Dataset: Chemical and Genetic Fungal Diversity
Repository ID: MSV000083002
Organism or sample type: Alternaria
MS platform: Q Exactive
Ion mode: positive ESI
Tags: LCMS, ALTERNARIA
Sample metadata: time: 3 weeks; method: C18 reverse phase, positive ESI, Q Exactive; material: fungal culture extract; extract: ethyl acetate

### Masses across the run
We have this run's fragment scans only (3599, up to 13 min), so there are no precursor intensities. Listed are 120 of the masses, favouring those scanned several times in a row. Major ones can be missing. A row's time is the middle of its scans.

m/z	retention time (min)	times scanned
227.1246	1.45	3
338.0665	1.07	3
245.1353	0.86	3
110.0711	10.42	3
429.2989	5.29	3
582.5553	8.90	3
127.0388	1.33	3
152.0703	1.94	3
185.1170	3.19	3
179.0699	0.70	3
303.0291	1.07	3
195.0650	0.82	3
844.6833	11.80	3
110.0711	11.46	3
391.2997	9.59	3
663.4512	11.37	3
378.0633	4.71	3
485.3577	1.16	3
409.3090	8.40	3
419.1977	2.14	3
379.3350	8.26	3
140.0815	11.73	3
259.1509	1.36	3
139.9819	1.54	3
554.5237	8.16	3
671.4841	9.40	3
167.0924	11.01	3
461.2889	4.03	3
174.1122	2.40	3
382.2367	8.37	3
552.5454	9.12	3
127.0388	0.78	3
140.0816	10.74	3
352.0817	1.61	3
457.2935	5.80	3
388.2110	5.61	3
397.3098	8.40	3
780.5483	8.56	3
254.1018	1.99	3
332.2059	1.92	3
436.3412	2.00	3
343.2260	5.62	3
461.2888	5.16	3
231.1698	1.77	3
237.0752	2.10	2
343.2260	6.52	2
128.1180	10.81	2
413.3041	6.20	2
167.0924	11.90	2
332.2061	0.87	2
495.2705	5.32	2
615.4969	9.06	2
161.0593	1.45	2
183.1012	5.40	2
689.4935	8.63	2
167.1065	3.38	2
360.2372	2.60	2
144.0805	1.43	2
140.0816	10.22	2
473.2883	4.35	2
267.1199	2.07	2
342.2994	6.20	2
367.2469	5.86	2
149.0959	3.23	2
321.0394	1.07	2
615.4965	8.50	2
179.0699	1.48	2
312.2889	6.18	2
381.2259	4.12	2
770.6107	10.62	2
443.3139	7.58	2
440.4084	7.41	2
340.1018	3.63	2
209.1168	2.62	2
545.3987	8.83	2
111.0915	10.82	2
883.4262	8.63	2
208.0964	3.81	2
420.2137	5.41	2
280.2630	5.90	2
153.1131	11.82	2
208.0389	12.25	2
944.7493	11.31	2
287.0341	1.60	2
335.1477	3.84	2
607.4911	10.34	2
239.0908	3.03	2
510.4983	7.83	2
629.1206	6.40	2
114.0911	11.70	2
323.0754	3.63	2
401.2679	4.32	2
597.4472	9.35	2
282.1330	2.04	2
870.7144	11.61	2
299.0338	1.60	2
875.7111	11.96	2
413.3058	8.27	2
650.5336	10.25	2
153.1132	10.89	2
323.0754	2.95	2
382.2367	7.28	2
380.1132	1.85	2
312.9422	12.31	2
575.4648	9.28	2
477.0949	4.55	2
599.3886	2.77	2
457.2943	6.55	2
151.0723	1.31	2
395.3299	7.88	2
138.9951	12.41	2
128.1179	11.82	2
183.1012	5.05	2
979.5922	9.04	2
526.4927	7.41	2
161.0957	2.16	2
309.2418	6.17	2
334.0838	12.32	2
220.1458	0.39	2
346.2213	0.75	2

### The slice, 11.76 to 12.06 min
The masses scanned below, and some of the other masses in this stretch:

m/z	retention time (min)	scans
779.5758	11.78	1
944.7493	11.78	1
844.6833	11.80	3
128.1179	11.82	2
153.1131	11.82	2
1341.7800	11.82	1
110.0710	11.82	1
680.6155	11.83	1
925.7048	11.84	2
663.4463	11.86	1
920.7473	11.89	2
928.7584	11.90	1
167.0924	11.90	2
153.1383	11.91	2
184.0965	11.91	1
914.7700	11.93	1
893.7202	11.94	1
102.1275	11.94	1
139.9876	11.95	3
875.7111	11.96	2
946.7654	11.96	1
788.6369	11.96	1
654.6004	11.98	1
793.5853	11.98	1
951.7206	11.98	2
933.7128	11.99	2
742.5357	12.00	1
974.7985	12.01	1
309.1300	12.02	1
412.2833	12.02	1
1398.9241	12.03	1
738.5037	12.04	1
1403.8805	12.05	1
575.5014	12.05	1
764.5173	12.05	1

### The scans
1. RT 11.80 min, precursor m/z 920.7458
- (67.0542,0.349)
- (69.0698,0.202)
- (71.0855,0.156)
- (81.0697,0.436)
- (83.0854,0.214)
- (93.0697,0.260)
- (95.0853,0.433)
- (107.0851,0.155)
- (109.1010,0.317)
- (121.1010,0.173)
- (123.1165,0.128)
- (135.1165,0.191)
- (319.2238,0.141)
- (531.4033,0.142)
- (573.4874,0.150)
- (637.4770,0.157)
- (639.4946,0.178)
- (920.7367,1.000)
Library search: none. Formula: undetermined. Small ions: 109.1010 C8H13+, 95.0853 C7H11+, 93.0697 C7H9+, 81.0697 C6H9+, 67.0542 C5H7+.

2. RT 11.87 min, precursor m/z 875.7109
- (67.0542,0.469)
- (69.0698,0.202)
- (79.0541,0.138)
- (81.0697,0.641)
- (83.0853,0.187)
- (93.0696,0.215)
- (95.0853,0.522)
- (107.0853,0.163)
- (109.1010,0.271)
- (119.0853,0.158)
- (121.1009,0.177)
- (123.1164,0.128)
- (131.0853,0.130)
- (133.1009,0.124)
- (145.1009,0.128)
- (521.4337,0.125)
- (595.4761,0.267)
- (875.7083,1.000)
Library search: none. Formula: undetermined. Small ions: 109.1010 C8H13+, 95.0853 C7H11+, 93.0696 C7H9+, 81.0697 C6H9+, 67.0542 C5H7+.

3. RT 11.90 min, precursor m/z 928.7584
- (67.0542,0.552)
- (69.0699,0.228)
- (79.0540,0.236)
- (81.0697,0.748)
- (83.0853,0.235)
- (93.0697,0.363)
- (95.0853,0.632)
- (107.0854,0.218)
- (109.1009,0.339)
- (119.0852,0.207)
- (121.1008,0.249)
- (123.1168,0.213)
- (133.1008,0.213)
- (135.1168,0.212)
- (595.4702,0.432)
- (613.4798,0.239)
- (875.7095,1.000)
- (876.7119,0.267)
Fragments: 875.7095 C57H95O6+, 81.0697 C6H9+. Ion formula probably C57H102NO8+.

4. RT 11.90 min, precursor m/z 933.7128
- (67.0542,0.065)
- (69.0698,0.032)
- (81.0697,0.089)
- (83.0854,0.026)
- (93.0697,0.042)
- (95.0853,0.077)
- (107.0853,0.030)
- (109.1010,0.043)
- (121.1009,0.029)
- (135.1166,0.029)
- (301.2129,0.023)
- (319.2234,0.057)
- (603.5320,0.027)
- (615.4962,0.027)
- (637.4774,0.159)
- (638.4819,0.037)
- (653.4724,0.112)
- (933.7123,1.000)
Assigned product ions: 653.4724 C39H66NaO6+, 637.4774 C39H66NaO5+, 95.0853 C7H11+, 81.0697 C6H9+. Ion formula probably C57H98NaO8+.

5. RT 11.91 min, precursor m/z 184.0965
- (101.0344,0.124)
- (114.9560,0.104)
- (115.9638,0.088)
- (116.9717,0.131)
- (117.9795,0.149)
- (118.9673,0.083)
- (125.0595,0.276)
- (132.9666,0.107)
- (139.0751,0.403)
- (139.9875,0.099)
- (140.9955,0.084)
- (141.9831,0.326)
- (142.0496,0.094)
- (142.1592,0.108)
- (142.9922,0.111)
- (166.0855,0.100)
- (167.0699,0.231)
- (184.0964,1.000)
Fragments: 139.0751 C8H11O2+, 125.0595 C7H9O2+. Ion formula C9H14NO3+; adduct and structure open.

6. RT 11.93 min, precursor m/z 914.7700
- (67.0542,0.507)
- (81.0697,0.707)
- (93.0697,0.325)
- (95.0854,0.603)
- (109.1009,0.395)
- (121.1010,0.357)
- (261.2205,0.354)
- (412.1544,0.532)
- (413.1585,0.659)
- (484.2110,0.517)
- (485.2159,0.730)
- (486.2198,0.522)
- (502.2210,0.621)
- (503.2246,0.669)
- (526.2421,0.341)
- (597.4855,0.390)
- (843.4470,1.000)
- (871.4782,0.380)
Ion formula probably C57H102NO7+. What was isolated is the M+2 isotope of that ion.

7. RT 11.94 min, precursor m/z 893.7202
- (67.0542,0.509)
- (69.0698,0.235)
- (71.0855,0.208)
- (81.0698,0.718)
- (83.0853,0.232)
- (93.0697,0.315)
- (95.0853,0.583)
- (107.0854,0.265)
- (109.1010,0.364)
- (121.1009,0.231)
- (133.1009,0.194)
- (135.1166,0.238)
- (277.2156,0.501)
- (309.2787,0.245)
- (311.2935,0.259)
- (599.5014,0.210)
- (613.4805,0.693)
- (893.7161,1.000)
Assigned product ions: 95.0853 C7H11+, 81.0698 C6H9+, 67.0542 C5H7+. Ion formula probably C55H98NaO7+.

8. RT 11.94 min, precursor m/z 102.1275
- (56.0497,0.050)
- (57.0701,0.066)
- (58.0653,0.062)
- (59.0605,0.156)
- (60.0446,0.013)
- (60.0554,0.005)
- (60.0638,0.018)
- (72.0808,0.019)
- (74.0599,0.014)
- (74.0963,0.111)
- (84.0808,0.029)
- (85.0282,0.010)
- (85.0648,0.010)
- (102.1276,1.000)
Fragments: 74.0963 C4H12N+, 72.0808 C4H10N+, 58.0653 C3H8N+, 57.0701 C4H9+. Ion formula C6H16N+; adduct and structure open. Likely class: Organonitrogen compounds.

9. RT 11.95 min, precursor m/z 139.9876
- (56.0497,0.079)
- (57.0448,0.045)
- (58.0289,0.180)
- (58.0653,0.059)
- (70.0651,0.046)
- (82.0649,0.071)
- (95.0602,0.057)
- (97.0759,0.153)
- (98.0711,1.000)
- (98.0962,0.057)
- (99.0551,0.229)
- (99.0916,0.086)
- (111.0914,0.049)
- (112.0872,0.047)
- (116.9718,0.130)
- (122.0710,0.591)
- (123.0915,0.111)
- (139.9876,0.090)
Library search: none. Formula: undetermined.

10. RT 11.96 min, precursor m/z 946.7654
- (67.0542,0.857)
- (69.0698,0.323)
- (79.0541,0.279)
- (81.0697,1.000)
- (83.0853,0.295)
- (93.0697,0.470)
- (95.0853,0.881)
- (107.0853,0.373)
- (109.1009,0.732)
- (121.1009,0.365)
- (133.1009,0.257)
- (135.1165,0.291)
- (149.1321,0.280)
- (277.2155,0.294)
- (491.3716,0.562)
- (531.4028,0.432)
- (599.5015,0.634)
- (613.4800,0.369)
Assigned ions: 109.1009 C8H13+, 95.0853 C7H11+, 81.0697 C6H9+, 67.0542 C5H7+. Ion formula probably C57H104NO9+.

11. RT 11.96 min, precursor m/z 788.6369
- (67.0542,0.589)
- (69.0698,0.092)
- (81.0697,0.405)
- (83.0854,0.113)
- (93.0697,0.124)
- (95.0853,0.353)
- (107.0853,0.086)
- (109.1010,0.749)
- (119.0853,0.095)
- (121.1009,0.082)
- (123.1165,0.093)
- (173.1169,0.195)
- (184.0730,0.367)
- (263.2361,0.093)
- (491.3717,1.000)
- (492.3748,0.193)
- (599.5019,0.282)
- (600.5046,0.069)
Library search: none. Formula: undetermined. Small ions: 173.1169 C9H17O3+, 109.1010 C8H13+, 95.0853 C7H11+, 81.0697 C6H9+, 67.0542 C5H7+.

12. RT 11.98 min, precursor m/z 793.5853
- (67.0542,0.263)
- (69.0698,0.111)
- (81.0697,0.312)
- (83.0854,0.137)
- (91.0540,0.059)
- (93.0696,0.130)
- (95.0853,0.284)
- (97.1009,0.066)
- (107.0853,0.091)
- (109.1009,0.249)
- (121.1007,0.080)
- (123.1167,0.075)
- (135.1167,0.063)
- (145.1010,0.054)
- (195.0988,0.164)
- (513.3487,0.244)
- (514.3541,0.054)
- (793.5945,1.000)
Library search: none. Formula: undetermined. Small ions: 109.1009 C8H13+, 95.0853 C7H11+, 83.0854 C6H11+, 81.0697 C6H9+, 67.0542 C5H7+.

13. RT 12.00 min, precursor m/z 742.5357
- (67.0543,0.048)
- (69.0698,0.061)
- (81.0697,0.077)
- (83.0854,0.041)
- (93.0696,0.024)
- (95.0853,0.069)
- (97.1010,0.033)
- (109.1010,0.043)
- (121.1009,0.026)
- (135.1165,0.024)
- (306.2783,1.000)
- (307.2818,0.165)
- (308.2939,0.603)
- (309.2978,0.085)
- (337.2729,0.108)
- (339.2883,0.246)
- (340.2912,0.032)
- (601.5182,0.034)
Peaks explained: 308.2939 C20H38NO+, 306.2783 C20H36NO+. Tentatively LNAPE 18:1/N-18:2, CCCCCC=CCC=CCCCCCCCC(=O)NCCOP(=O)(O)OCC(O)COC(=O)CCCCCCCC=CCCCCCCCC or a related isomer (C41H76NO8P, [M+H]+). Likely class: Glycerophospholipids.

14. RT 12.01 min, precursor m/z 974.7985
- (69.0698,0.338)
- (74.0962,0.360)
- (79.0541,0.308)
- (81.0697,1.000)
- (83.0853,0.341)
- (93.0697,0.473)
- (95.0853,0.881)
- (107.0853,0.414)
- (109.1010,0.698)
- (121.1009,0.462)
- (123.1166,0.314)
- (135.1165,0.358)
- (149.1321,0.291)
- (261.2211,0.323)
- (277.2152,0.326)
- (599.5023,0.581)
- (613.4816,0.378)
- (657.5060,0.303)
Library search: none. Formula: undetermined. Small ions: 109.1010 C8H13+, 107.0853 C8H11+, 95.0853 C7H11+, 93.0697 C7H9+, 81.0697 C6H9+.

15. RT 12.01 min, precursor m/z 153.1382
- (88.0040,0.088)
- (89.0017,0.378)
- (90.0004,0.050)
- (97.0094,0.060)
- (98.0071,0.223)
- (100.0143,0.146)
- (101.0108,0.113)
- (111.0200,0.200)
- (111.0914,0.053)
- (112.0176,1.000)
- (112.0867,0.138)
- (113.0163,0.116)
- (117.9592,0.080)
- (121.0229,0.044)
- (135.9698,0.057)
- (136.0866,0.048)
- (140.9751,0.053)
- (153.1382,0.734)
Ion formula C9H17N2+; adduct and structure open. This ion alone may not settle the call. Much of the strong signal is not assigned to this ion.

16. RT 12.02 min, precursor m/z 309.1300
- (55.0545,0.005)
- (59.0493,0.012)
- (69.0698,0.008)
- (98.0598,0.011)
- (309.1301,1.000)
C14H22NaO6+; most likely C14H22O6 as [M+Na]+. No structure assigned. A better scan would help confirm this.

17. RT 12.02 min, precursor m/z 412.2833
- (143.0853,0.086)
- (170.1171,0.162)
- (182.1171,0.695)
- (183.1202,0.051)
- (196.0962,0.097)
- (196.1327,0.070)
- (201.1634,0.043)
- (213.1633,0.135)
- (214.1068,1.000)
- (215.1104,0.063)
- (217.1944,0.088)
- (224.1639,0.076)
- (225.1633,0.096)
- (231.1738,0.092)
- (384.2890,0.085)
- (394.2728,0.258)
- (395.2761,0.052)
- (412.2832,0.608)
Assigned ions: 394.2728 C26H36NO2+, 182.1171 C10H16NO2+, 170.1171 C9H16NO2+. Ion formula C26H38NO3+; adduct and structure open. Likely class: Prenol lipids.

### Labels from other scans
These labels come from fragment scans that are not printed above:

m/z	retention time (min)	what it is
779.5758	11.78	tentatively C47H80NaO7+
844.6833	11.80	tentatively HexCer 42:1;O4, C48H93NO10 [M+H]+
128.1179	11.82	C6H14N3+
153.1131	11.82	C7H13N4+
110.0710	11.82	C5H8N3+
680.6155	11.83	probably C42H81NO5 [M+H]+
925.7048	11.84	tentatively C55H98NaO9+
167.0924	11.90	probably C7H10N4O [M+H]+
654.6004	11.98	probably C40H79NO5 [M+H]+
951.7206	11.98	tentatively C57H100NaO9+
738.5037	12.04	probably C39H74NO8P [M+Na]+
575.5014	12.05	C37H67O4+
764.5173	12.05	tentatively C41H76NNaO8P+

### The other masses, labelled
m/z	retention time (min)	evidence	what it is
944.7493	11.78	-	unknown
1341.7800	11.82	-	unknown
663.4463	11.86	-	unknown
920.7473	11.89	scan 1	unknown
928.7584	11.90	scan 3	tentatively C57H102NO8+
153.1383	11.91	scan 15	probably C9H17N2+ (the spectrum may be mixed)
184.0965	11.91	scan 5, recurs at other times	probably C9H14NO3+ (perhaps background, or a peak's tail)
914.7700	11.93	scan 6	perhaps an isotope peak of C57H102NO7+
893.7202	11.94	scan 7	tentatively C55H98NaO7+
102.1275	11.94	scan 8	C6H16N+
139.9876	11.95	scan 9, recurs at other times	unknown (perhaps background, or a peak's tail)
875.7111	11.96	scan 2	unknown
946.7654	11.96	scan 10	tentatively C57H104NO9+
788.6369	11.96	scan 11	unknown
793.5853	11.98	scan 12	unknown
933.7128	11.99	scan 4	tentatively C57H98NaO8+
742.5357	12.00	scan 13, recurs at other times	tentatively LNAPE 18:1/N-18:2 or an isomer, C41H76NO8P [M+H]+ (perhaps background, or a peak's tail)
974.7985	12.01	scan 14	unknown
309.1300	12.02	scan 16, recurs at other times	probably C14H22O6 [M+Na]+ (perhaps background, or a peak's tail)
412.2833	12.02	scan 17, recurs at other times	C26H38NO3+ (perhaps background, or a peak's tail)
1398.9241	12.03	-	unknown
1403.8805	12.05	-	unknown